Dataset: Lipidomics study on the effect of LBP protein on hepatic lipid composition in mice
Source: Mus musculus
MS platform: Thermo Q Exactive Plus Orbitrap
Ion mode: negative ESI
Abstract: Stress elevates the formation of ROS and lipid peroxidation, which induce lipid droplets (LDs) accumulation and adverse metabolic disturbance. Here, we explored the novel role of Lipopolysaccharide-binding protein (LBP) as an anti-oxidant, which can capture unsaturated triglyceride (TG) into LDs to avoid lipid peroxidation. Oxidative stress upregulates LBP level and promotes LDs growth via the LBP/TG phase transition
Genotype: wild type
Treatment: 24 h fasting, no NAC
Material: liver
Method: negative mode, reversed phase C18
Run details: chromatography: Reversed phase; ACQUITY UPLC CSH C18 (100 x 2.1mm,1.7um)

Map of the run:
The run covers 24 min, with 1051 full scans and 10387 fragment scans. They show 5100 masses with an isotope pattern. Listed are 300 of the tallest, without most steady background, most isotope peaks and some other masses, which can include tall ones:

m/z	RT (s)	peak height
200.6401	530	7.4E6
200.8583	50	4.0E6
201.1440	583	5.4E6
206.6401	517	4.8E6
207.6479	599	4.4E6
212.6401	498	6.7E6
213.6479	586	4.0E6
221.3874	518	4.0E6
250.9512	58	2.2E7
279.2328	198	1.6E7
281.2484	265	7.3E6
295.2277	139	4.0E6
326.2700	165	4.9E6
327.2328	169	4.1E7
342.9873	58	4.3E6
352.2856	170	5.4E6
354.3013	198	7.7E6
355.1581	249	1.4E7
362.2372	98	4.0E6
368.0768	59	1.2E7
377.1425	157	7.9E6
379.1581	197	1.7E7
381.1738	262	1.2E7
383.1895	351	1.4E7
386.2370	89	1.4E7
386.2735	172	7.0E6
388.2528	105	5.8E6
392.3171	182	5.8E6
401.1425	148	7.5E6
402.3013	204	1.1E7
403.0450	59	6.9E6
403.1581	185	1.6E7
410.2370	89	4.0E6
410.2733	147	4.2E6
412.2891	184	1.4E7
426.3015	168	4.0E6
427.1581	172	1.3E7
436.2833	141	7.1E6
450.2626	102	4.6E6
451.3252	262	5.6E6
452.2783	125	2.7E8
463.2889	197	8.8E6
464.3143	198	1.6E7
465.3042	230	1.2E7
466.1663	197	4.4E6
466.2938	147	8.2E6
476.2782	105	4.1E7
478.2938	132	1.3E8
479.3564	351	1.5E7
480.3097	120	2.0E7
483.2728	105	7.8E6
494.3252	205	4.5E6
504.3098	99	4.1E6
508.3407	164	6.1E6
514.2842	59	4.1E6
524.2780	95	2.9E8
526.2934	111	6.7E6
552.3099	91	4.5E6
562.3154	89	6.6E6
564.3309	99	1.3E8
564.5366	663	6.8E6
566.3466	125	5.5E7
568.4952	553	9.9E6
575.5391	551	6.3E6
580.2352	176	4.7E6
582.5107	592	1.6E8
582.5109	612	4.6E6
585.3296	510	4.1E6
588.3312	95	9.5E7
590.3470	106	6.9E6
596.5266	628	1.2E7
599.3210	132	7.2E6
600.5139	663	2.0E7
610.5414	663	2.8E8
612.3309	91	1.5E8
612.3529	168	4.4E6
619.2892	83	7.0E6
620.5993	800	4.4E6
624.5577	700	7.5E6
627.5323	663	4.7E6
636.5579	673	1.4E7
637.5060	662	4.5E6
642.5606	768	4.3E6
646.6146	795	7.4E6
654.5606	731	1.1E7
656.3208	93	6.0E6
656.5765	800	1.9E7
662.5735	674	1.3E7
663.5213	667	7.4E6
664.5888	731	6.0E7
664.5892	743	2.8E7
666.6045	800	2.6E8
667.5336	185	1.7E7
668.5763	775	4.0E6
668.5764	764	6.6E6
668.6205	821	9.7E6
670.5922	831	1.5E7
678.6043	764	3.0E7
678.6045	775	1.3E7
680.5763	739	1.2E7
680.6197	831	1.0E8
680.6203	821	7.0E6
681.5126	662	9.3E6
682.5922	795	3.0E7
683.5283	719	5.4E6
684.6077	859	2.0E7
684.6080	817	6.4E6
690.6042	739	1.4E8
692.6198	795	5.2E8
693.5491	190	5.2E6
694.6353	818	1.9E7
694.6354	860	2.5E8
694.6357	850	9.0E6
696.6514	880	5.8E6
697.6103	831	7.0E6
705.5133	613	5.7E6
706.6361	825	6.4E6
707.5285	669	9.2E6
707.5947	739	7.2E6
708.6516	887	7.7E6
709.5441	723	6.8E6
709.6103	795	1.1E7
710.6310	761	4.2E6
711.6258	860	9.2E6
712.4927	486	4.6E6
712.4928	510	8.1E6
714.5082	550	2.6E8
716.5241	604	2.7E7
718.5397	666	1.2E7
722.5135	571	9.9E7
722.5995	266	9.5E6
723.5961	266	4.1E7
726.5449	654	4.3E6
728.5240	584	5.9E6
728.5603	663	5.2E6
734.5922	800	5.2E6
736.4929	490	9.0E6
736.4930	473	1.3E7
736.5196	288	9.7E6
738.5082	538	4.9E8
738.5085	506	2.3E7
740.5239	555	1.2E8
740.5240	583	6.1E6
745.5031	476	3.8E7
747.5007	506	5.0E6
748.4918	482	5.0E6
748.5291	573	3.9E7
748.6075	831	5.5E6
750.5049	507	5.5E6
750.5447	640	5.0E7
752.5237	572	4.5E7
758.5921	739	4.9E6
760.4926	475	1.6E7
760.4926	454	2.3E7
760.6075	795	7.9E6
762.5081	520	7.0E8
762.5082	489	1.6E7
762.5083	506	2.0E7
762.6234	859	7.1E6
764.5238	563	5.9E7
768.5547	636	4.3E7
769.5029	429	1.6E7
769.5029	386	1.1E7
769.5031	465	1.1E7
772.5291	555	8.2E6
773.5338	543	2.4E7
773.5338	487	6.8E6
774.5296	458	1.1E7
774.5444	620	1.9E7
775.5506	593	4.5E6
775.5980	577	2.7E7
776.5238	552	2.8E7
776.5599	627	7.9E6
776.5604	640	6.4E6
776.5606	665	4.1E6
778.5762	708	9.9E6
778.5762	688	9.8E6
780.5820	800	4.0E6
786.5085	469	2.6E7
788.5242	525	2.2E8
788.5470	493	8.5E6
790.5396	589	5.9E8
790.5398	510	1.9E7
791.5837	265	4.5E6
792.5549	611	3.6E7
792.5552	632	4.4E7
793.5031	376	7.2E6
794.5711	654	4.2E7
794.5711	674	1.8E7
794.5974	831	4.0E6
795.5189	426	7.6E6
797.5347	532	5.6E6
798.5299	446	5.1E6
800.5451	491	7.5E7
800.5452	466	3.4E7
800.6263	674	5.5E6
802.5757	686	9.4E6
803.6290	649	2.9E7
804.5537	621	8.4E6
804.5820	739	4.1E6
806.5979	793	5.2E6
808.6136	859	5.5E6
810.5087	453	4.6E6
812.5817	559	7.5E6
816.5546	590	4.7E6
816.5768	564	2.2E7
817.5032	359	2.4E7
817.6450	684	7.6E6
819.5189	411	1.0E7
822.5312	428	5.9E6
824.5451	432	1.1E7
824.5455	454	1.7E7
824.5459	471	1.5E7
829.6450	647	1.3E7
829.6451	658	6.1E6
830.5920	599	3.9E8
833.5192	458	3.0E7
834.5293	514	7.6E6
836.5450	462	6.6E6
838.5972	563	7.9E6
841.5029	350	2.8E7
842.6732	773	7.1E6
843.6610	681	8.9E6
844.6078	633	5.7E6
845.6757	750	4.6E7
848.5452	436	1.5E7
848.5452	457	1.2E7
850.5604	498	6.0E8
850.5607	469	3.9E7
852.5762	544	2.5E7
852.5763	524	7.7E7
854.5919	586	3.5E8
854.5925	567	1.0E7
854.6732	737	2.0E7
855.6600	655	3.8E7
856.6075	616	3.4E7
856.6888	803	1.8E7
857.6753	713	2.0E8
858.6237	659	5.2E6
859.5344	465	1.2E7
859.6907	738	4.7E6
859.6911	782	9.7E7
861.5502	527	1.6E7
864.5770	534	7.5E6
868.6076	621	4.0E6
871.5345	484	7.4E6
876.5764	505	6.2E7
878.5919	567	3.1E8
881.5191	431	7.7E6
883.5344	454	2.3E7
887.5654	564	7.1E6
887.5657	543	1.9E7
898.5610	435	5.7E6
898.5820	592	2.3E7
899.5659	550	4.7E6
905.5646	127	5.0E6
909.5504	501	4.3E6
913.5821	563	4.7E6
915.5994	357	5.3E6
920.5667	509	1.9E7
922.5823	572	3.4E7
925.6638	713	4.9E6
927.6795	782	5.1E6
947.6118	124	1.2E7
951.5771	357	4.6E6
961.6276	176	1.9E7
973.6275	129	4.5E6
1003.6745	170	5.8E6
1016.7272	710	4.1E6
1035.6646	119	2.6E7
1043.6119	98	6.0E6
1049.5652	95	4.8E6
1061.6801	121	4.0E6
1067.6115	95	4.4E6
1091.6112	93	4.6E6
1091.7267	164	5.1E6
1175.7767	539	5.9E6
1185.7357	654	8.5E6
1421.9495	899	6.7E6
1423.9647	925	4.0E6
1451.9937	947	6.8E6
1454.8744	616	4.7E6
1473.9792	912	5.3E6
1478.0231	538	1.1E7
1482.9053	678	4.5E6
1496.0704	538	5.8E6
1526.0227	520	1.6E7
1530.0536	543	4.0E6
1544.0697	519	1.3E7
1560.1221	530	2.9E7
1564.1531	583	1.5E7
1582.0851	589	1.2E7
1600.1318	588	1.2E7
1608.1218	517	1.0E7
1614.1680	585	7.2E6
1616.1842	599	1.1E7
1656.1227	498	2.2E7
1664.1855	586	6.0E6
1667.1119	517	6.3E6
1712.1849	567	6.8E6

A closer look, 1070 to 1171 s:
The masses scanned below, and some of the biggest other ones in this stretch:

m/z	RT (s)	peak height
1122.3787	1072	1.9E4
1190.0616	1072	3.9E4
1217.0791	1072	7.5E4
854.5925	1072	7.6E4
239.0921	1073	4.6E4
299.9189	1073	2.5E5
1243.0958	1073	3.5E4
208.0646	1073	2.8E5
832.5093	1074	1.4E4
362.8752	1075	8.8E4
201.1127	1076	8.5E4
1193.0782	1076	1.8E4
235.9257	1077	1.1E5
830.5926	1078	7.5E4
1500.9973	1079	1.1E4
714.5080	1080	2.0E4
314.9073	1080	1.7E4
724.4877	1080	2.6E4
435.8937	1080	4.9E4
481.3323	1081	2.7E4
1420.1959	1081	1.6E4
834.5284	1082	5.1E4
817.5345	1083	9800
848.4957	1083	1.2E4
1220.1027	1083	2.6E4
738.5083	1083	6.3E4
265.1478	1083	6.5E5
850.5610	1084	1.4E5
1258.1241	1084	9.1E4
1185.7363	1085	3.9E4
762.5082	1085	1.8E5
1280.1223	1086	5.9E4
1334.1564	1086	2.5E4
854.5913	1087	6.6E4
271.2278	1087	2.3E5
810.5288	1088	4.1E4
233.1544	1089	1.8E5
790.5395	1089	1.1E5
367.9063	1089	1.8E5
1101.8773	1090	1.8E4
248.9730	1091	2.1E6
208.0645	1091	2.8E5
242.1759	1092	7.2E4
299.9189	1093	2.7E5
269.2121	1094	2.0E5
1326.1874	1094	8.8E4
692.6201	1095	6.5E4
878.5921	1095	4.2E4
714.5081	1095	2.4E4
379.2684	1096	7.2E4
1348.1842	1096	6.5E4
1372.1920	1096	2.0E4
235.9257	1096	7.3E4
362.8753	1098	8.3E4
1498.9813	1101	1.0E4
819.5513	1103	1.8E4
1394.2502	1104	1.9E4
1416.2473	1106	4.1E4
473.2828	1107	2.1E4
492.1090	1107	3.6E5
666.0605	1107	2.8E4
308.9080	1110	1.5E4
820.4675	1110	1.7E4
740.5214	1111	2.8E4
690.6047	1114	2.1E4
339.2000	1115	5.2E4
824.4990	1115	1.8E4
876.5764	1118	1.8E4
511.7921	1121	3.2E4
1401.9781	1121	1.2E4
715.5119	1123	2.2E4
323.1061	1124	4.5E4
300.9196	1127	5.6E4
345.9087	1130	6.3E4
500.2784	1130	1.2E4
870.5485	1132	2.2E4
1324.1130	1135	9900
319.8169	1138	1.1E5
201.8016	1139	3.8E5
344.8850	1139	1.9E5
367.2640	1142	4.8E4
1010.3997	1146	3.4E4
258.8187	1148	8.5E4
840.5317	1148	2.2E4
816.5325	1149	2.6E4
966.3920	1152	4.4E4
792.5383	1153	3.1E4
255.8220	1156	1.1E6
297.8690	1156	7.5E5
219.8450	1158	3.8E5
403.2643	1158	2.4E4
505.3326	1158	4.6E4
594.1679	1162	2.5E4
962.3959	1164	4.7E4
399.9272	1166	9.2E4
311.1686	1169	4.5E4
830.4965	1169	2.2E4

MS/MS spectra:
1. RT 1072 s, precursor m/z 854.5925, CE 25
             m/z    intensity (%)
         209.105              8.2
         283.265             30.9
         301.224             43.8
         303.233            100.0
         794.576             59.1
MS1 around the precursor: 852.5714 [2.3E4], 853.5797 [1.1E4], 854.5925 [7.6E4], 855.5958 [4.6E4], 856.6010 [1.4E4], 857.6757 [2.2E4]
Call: Ion C47H85NO10P-, likely [M+HCOO]- of C46H84NO8P; structure open. Class: Glycerophospholipids.
Annotated peaks: 283.265: C18H35O2-; 303.233: C20H31O2-

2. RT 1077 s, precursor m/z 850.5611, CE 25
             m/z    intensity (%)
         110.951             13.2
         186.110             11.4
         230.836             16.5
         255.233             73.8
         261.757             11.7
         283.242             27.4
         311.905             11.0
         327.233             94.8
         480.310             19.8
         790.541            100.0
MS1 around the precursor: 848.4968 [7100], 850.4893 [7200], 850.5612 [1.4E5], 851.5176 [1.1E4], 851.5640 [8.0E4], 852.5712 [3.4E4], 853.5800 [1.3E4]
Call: PC 16:0_22:6, C46H80NO8P, [M+HCOO]-; phosphatidylcholine by its class-specific fragments. Chain lengths come from the fragments; sn-positions and double-bond positions are open.
Annotated peaks: 255.233: C16H31O2-; 327.233: C22H31O2-; 480.310: C23H47NO7P-; 790.541: C45H77NO8P- loss of C2H4O2

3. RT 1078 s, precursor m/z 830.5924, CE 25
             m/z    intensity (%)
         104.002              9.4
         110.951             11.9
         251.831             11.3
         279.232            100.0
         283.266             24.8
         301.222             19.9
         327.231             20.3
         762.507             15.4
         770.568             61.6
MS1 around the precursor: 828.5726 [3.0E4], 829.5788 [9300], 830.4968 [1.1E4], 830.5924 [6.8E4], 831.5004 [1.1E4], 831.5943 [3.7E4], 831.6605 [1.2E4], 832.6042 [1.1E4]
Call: Level 3: PC 18:0_18:2 | C44H84NO8P | [M+HCOO]-.
Annotated peaks: 279.232: C18H31O2-; 770.568: C43H81NO8P- loss of C2H4O2

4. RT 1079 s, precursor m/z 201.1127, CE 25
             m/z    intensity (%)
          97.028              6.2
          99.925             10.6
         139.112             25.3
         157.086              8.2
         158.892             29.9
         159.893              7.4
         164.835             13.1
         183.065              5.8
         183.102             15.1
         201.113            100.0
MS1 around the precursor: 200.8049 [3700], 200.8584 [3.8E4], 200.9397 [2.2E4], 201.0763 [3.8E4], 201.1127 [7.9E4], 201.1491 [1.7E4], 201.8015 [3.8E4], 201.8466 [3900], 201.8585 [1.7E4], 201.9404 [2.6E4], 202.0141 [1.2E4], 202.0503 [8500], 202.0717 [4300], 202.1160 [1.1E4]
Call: Ion formula C10H17O4-; adduct and structure open. The spectrum may be mixed.

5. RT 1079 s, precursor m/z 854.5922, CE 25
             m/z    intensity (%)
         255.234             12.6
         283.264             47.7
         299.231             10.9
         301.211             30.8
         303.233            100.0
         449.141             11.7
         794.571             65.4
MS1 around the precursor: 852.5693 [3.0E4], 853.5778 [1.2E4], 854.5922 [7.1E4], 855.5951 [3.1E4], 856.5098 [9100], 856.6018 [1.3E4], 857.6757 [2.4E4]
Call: [M+HCOO]- of PC 18:0_20:4, C46H84NO8P (rule-based lipid annotation).
Annotated peaks: 255.234: C16H31O2-; 283.264: C18H35O2-; 303.233: C20H31O2-; 794.571: C45H81NO8P- loss of C2H4O2

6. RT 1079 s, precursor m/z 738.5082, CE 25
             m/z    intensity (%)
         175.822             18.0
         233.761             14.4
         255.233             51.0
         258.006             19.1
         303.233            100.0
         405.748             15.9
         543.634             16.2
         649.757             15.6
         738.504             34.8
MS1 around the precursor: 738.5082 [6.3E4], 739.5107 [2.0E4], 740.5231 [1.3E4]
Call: Probably PE 36:4, C41H74NO8P, as [M-H]-.
Annotated peaks: 255.233: C16H31O2-; 303.233: C20H31O2-; 738.504: precursor

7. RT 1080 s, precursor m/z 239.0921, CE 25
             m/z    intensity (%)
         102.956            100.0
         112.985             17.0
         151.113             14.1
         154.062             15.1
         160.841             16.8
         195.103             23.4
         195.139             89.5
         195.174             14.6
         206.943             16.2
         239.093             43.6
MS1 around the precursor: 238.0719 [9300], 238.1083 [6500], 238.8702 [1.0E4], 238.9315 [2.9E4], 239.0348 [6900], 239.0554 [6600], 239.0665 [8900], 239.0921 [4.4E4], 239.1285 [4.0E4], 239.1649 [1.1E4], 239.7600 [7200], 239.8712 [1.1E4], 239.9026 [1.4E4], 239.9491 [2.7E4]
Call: No annotation. The spectrum may be mixed.

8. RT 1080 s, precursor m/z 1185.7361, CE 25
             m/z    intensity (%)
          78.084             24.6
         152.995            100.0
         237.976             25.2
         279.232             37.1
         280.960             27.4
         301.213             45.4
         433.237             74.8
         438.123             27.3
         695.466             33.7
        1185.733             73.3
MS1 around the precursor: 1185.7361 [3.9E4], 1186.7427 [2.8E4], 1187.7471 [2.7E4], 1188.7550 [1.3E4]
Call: Ion C63H111O16P2-, likely [M-H]- of C63H112O16P2; structure open.
Ranked candidates for C63H112O16P2 [M-H]-: 29% CCCCCC=CCC=CCCCCCCCC(=O)OCC(O)COP(=O)(O)OCC(O)COP(=O)(O)OCC(COC(=O)CCCCCCCC=CCC=CCCCCC)OC(=O)CCCCCCCC=CCC=CCCCCC; 4% 1,2,2'-trilinoleoyl-,1'-monolysocardiolipin, CCCCCC=CCC=CCCCCCCCC(=O)OCC(COP(=O)(O)OCC(O)COP(=O)(O)OCC(CO)OC(=O)CCCCCCCC=CCC=CCCCCC)OC(=O)CCCCCCCC=CCC=CCCCCC; 67% not listed
Annotated peaks: 152.995: C3H6O5P-; 279.232: C18H31O2-; 433.237: C28H33O4-; 695.466: C39H68O8P-; 1185.733: precursor

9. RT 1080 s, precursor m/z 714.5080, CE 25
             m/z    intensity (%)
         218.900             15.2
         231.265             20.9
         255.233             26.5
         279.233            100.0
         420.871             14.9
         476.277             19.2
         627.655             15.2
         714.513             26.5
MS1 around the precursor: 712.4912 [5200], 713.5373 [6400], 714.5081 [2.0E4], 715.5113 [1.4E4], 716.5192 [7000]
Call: Probably PE 34:2, C39H74NO8P, as [M-H]-.
Annotated peaks: 255.233: C16H31O2-; 279.233: C18H31O2-; 476.277: C23H43NO7P-; 714.513: precursor

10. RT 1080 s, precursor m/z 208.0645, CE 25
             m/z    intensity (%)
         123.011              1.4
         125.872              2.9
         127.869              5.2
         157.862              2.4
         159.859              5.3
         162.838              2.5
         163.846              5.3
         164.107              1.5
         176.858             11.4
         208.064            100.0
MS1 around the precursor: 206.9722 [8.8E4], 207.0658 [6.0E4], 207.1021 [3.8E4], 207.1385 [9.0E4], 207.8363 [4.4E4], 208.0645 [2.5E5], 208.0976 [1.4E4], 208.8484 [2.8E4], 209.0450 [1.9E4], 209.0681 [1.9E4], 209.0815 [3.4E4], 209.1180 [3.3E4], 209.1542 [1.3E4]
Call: Reads as inorganic or metal-containing ion.

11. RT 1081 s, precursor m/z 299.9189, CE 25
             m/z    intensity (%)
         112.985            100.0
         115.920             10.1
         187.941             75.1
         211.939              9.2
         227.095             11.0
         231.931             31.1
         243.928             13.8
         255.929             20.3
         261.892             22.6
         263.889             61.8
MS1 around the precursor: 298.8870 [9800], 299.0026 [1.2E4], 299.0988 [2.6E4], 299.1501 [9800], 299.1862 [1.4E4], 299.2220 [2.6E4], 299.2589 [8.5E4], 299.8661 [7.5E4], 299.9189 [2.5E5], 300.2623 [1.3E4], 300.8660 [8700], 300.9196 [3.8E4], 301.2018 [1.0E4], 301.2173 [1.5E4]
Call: Reads as inorganic or metal-containing ion.

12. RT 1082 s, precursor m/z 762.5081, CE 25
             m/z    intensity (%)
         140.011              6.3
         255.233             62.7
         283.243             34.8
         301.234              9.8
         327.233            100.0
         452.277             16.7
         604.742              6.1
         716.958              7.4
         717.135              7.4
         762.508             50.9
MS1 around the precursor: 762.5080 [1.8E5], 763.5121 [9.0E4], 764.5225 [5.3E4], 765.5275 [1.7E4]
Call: PE 16:0_22:6, C43H74NO8P, [M-H]-; phosphatidylethanolamine by its class-specific fragments.
Annotated peaks: 140.011: C2H7NO4P-; 255.233: C16H31O2-; 283.243: C21H31-; 327.233: C22H31O2-; 452.277: C21H43NO7P-; 762.508: precursor

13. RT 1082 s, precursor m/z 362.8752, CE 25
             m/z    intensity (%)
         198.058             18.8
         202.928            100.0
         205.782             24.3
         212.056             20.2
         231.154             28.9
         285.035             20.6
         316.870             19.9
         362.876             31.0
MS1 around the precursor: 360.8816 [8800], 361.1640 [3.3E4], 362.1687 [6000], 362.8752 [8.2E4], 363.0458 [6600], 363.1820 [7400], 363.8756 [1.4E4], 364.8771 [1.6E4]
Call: Reads as inorganic or metal-containing ion. A better scan would help confirm this.

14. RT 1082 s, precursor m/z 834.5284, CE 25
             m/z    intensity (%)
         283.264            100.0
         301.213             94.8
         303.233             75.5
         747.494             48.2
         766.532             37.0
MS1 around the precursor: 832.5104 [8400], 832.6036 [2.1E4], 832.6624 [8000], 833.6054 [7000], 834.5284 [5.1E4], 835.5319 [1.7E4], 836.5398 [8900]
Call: Ion formula C46H77NO10P-; adduct and structure open. A better scan would help confirm this.
Annotated peaks: 283.264: C18H35O2-; 303.233: C20H31O2-; 747.494: C43H72O8P- loss of C3H5NO2

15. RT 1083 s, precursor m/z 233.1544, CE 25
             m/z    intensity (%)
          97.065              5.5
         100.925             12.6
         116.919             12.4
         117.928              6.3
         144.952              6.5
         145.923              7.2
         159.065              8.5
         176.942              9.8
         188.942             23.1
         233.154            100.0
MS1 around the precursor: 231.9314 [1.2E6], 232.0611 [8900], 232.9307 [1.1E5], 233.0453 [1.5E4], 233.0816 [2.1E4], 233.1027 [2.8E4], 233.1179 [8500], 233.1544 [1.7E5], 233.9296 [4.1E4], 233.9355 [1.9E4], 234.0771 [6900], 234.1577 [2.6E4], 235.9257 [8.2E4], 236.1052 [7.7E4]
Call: Reads as inorganic or metal-containing ion. The spectrum may be mixed.

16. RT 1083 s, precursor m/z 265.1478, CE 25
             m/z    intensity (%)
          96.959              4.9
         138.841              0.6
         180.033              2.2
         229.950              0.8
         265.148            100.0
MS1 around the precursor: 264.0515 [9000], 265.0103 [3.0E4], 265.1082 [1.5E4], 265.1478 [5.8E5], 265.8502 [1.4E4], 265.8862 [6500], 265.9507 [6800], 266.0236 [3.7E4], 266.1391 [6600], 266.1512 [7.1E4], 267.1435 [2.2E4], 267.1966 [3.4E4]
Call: Best ion formula, uncertain: C12H25O4S-.

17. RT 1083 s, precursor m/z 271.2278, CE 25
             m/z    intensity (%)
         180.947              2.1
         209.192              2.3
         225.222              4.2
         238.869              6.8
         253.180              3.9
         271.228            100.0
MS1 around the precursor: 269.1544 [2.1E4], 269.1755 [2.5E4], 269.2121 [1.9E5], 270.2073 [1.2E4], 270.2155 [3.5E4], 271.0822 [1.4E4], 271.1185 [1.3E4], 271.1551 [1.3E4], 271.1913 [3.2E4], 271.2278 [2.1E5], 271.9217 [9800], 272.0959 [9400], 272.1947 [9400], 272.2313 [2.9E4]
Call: Best ion formula, uncertain: C16H31O3-.

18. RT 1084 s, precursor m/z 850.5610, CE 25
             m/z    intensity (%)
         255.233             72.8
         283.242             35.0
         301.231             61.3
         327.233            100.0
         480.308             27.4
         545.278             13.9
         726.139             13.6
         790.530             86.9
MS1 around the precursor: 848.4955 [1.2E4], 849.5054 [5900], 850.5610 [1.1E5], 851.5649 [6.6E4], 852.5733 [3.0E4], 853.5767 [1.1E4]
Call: Lipid PC 38:6 (C46H80NO8P, [M+HCOO]-); chains and positions are not fixed.

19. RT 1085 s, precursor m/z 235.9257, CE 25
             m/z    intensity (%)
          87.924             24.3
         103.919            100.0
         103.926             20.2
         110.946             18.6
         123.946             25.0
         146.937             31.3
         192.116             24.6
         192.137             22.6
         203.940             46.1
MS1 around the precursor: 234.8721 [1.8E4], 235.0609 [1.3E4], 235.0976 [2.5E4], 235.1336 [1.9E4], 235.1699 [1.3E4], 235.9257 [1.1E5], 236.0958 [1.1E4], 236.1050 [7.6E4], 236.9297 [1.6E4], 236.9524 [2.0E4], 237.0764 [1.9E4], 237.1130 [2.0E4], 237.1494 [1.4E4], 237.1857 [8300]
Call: Reads as inorganic or metal-containing ion.

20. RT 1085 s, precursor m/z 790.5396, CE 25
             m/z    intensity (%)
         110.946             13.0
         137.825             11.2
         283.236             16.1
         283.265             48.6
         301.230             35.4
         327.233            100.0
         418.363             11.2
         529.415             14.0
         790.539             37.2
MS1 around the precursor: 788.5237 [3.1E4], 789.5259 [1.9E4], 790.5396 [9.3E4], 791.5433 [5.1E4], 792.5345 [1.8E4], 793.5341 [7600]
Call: Ion C45H77NO8P-, likely [M-H]- of C45H78NO8P; structure open. Class: Glycerophospholipids.
Annotated peaks: 283.265: C18H35O2-; 327.233: C22H31O2-; 529.415: C33H55NO4-•; 790.539: precursor

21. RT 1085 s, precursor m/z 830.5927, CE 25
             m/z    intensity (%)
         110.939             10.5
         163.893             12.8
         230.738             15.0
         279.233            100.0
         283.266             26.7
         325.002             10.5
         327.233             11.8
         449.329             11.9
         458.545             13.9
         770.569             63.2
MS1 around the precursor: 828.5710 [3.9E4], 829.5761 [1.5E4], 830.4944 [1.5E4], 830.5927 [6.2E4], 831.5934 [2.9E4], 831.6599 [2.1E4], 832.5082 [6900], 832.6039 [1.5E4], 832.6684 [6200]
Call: Ion C45H85NO10P-, likely [M+HCOO]- of C44H84NO8P; structure open.
Annotated peaks: 279.233: C18H31O2-; 327.233: C22H31O2-; 449.329: C30H43NO2-•; 770.569: C43H81NO8P- loss of C2H4O2

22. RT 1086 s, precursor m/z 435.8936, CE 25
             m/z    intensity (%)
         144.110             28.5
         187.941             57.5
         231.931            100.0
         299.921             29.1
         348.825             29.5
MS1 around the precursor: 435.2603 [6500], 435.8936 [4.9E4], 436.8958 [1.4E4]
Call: Reads as inorganic or metal-containing ion.

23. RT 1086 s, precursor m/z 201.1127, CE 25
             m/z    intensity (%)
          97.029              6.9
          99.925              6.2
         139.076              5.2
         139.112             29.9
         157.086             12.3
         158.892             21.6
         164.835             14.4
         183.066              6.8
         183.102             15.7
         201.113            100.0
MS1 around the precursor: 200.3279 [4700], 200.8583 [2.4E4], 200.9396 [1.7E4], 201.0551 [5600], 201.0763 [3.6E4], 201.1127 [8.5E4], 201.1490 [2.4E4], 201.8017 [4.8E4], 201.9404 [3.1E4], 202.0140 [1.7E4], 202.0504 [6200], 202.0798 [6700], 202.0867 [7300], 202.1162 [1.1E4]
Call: Ion formula C10H17O4-; adduct and structure open.
Annotated peaks: 97.029: C5H5O2-; 139.076: C8H11O2- loss of C2H6O2; 139.112: C9H15O- loss of CH2O3; 157.086: C8H13O3- loss of C2H4O; 183.102: C10H15O3- loss of H2O; 201.113: precursor

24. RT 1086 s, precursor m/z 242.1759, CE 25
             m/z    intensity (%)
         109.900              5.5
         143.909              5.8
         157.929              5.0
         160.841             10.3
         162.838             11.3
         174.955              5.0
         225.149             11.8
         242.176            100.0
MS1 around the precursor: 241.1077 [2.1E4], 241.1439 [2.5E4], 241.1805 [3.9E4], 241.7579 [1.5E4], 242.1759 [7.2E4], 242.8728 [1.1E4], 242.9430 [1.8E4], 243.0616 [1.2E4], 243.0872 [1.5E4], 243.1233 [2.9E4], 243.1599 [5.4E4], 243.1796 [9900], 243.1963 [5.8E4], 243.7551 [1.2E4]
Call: Best ion formula, uncertain: C13H24NO3-.

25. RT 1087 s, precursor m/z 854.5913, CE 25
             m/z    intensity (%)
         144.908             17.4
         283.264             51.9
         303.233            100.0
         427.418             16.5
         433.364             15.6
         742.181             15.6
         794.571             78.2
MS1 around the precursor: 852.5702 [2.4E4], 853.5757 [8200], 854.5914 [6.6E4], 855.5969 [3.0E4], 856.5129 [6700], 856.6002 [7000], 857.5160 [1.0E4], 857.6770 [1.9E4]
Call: Fragments are those of a phosphatidylcholine. Mass fits PC 18:0_20:4, C46H84NO8P, as [M+HCOO]-.
Annotated peaks: 283.264: C18H35O2-; 303.233: C20H31O2-; 427.418: C30H53N-•; 794.571: C45H81NO8P- loss of C2H4O2

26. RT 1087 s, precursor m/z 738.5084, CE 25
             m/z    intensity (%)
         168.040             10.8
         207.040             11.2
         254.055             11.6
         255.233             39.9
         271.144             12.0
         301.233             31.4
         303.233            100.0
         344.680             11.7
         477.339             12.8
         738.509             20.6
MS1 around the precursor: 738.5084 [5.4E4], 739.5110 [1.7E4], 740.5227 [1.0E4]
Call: Ion C41H73NO8P-, likely [M-H]- of C41H74NO8P; structure open. Class: Glycerophospholipids.
Annotated peaks: 255.233: C16H31O2-; 303.233: C20H31O2-; 477.339: C28H48NO3P-•; 738.509: precursor

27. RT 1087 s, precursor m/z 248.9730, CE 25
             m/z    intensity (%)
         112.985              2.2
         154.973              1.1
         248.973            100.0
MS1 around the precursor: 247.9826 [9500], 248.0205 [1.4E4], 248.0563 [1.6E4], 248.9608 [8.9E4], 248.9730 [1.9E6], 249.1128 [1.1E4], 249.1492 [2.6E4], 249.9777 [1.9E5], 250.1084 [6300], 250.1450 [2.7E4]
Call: Reads as inorganic or metal-containing ion. A better scan would help confirm this.

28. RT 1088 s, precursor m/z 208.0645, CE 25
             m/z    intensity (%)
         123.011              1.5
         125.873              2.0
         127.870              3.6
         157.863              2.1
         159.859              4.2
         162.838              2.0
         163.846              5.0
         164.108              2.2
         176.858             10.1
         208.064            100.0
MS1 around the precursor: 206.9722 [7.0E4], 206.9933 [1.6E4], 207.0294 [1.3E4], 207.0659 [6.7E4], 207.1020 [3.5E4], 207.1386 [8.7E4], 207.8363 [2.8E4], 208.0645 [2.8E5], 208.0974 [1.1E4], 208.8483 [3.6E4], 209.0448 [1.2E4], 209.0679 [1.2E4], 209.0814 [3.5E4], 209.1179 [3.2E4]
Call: Reads as inorganic or metal-containing ion.

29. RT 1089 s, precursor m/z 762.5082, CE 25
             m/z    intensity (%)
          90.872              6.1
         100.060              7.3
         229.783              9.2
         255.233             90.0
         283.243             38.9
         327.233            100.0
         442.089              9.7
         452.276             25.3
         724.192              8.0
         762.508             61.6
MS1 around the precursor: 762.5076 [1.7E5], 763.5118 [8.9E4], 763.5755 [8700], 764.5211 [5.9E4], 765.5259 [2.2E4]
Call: Ion C43H73NO8P-, likely [M-H]- of C43H74NO8P; structure open. Class: Glycerophospholipids.
Annotated peaks: 255.233: C16H31O2-; 283.243: C21H31-; 327.233: C22H31O2-; 762.508: precursor

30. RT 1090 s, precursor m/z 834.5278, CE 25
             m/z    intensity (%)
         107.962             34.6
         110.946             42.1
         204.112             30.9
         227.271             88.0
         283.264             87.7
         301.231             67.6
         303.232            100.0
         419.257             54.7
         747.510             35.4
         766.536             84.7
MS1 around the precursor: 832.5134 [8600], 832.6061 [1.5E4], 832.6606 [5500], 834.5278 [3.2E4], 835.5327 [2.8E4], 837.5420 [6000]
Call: Best ion formula, uncertain: C46H77NO10P-.
Annotated peaks: 283.264: C18H35O2-; 303.232: C20H31O2-; 419.257: C21H40O6P-

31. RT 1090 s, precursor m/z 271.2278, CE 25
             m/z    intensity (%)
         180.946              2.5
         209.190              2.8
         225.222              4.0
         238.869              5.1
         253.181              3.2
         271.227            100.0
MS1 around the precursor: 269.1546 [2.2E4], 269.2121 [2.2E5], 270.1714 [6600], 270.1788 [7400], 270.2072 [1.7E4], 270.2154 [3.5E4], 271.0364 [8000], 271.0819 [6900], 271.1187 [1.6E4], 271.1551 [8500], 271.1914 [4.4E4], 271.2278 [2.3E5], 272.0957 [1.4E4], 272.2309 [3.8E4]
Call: Best ion formula, uncertain: C16H31O3-.

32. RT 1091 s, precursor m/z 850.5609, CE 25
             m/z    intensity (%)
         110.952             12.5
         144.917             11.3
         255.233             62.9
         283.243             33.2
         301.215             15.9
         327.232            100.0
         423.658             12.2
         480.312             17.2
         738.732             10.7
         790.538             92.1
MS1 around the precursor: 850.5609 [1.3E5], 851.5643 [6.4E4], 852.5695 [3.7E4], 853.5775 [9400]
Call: Level 3: PC 16:0_22:6 | C46H80NO8P | [M+HCOO]-.
Annotated peaks: 255.233: C16H31O2-; 283.243: C21H31-; 327.232: C22H31O2-; 480.312: C30H42NO4-; 790.538: C45H77NO8P- loss of C2H4O2

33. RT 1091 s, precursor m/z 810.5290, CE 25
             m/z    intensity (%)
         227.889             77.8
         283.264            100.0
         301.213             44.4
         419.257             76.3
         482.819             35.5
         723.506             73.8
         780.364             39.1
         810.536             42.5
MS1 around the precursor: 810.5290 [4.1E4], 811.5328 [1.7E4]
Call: Ion formula C44H77NO10P-; adduct and structure open.

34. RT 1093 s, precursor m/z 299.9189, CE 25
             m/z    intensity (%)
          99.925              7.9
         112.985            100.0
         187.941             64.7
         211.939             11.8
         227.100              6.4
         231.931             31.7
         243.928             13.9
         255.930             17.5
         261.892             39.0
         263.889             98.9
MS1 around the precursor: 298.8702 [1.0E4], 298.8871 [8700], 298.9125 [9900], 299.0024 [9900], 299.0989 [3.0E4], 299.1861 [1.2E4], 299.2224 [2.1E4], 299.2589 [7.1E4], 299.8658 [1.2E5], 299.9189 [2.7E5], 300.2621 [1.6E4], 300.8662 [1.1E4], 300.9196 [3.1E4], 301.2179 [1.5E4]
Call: Reads as inorganic or metal-containing ion.

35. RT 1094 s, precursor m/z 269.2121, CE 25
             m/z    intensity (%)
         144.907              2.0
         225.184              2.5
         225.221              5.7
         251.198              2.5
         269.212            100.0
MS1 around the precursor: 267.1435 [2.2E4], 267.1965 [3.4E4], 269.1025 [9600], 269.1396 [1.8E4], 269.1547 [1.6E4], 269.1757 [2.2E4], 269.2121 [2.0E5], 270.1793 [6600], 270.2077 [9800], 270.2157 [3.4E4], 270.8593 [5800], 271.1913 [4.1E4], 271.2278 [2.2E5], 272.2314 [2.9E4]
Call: Ion formula C16H29O3-; adduct and structure open.

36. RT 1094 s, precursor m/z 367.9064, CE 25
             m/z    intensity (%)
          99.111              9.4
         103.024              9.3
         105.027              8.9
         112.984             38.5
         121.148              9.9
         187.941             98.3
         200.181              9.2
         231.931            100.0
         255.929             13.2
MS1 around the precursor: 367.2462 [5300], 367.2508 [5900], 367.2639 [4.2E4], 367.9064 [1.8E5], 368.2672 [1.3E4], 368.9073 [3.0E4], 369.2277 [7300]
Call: Reads as inorganic or metal-containing ion.

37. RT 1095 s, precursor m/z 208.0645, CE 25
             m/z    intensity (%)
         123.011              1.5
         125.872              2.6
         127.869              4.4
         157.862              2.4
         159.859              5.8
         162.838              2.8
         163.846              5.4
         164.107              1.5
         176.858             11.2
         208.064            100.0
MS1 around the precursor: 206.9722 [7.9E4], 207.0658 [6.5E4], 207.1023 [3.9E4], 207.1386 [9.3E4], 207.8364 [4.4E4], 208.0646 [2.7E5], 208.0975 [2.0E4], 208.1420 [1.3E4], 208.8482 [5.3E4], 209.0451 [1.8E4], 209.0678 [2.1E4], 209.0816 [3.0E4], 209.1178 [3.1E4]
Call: Reads as inorganic or metal-containing ion.

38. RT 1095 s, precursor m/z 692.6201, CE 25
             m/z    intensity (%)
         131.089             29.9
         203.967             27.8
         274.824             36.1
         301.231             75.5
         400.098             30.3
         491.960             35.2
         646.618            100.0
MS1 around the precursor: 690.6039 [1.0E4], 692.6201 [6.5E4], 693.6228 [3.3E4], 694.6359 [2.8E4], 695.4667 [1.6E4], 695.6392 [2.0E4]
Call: Best ion formula, uncertain: C43H82NO5-. Some main peaks are unassigned, so the spectrum may be mixed.

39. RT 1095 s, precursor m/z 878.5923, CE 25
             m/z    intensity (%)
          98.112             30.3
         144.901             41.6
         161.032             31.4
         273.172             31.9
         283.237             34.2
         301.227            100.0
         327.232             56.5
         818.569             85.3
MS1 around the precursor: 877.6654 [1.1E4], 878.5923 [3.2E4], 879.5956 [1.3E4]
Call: Ion formula C49H85NO10P-; adduct and structure open.

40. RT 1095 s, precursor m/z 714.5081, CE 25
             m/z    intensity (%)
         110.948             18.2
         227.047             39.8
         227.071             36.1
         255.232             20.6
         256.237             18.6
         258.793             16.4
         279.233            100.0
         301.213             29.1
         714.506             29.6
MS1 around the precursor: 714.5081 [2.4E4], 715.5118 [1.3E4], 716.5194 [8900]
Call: Ion C39H73NO8P-, likely [M-H]- of C39H74NO8P; structure open.
Annotated peaks: 227.047: C10H12O4P-; 227.071: C14H11O3-; 255.232: C16H31O2-; 279.233: C18H31O2-; 714.506: precursor

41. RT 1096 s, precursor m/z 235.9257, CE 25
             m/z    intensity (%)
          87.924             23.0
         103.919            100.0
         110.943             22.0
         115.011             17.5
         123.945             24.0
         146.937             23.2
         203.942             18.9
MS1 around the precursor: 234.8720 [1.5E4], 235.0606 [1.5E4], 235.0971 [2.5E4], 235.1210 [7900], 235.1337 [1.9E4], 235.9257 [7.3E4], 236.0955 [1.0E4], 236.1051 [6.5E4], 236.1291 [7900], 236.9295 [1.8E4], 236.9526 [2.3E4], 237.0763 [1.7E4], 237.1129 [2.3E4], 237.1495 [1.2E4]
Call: Reads as inorganic or metal-containing ion. The spectrum may be mixed.

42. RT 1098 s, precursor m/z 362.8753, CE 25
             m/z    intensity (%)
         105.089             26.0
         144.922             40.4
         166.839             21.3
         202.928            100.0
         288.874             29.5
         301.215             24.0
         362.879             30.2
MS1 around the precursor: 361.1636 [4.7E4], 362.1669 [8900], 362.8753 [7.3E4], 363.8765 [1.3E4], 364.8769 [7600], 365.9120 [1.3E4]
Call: Reads as inorganic or metal-containing ion.

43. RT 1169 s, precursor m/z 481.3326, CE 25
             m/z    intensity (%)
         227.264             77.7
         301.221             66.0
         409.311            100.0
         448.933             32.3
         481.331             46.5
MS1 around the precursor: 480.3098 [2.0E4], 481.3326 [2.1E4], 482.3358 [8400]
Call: Best ion formula, uncertain: C31H45O4-. Some main peaks are unassigned, so the spectrum may be mixed.

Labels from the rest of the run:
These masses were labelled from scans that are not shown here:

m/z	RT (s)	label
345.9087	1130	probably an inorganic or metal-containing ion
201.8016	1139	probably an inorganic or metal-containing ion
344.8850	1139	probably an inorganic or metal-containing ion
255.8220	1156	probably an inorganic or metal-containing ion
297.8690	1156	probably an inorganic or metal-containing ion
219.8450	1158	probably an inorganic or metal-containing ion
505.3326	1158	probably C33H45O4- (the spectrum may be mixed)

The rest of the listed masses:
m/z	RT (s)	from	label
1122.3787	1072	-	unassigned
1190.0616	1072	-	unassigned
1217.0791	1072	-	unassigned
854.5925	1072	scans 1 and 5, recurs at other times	PC 18:0_20:4, C46H84NO8P [M+HCOO]- (perhaps background, or a peak's tail)
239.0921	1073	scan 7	unassigned
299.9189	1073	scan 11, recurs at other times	probably an inorganic or metal-containing ion (perhaps background, or a peak's tail)
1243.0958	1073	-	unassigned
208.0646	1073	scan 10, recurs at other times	probably an inorganic or metal-containing ion (perhaps background, or a peak's tail)
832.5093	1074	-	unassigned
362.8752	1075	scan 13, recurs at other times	probably an inorganic or metal-containing ion (perhaps background, or a peak's tail)
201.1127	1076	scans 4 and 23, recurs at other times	probably C10H17O4- (the spectrum may be mixed) (perhaps background, or a peak's tail)
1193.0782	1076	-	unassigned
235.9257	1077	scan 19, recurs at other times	probably an inorganic or metal-containing ion (perhaps background, or a peak's tail)
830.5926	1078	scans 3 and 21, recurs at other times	PC 18:0_18:2, C44H84NO8P [M+HCOO]- (perhaps background, or a peak's tail)
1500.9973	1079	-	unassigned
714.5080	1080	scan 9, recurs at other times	likely PE 34:2, C39H74NO8P [M-H]- (perhaps background, or a peak's tail)
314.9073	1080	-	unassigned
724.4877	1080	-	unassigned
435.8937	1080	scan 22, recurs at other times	probably an inorganic or metal-containing ion (perhaps background, or a peak's tail)
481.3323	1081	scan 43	tentatively C31H45O4- (the spectrum may be mixed)
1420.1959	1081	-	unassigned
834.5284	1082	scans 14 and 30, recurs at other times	probably C46H77NO10P- (perhaps background, or a peak's tail)
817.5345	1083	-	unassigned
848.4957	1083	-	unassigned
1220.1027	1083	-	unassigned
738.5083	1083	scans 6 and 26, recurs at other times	likely PE 36:4, C41H74NO8P [M-H]- (perhaps background, or a peak's tail)
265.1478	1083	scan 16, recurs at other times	tentatively C12H25O4S- (perhaps background, or a peak's tail)
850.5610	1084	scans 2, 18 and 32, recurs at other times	PC 16:0_22:6, C46H80NO8P [M+HCOO]- (perhaps background, or a peak's tail)
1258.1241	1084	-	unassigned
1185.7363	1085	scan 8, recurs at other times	probably C63H112O16P2 [M-H]- (perhaps background, or a peak's tail)
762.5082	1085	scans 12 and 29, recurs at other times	PE 16:0_22:6, C43H74NO8P [M-H]- (perhaps background, or a peak's tail)
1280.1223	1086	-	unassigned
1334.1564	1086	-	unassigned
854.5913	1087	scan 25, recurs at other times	PC 18:0_20:4, C46H84NO8P [M+HCOO]- (perhaps background, or a peak's tail)
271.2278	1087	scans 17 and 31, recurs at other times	tentatively C16H31O3- (perhaps background, or a peak's tail)
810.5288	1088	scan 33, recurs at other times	probably C44H77NO10P- (perhaps background, or a peak's tail)
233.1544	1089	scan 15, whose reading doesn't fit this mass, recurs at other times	unassigned (perhaps background, or a peak's tail)
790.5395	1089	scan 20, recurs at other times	probably C45H78NO8P [M-H]- (perhaps background, or a peak's tail)
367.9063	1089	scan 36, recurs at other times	probably an inorganic or metal-containing ion (perhaps background, or a peak's tail)
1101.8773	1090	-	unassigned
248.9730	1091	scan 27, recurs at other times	probably an inorganic or metal-containing ion (perhaps background, or a peak's tail)
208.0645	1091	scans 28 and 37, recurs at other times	probably an inorganic or metal-containing ion (perhaps background, or a peak's tail)
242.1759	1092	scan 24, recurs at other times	tentatively C13H24NO3- (perhaps background, or a peak's tail)
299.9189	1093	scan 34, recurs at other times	probably an inorganic or metal-containing ion (perhaps background, or a peak's tail)
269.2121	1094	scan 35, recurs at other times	probably C16H29O3- (perhaps background, or a peak's tail)
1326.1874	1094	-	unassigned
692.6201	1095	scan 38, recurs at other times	tentatively C43H82NO5- (the spectrum may be mixed) (perhaps background, or a peak's tail)
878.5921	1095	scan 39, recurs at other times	probably C49H85NO10P- (perhaps background, or a peak's tail)
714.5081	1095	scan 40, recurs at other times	probably C39H74NO8P [M-H]- (perhaps background, or a peak's tail)
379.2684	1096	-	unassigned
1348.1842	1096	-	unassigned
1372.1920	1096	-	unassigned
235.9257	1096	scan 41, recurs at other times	probably an inorganic or metal-containing ion (perhaps background, or a peak's tail)
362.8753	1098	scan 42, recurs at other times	probably an inorganic or metal-containing ion (perhaps background, or a peak's tail)
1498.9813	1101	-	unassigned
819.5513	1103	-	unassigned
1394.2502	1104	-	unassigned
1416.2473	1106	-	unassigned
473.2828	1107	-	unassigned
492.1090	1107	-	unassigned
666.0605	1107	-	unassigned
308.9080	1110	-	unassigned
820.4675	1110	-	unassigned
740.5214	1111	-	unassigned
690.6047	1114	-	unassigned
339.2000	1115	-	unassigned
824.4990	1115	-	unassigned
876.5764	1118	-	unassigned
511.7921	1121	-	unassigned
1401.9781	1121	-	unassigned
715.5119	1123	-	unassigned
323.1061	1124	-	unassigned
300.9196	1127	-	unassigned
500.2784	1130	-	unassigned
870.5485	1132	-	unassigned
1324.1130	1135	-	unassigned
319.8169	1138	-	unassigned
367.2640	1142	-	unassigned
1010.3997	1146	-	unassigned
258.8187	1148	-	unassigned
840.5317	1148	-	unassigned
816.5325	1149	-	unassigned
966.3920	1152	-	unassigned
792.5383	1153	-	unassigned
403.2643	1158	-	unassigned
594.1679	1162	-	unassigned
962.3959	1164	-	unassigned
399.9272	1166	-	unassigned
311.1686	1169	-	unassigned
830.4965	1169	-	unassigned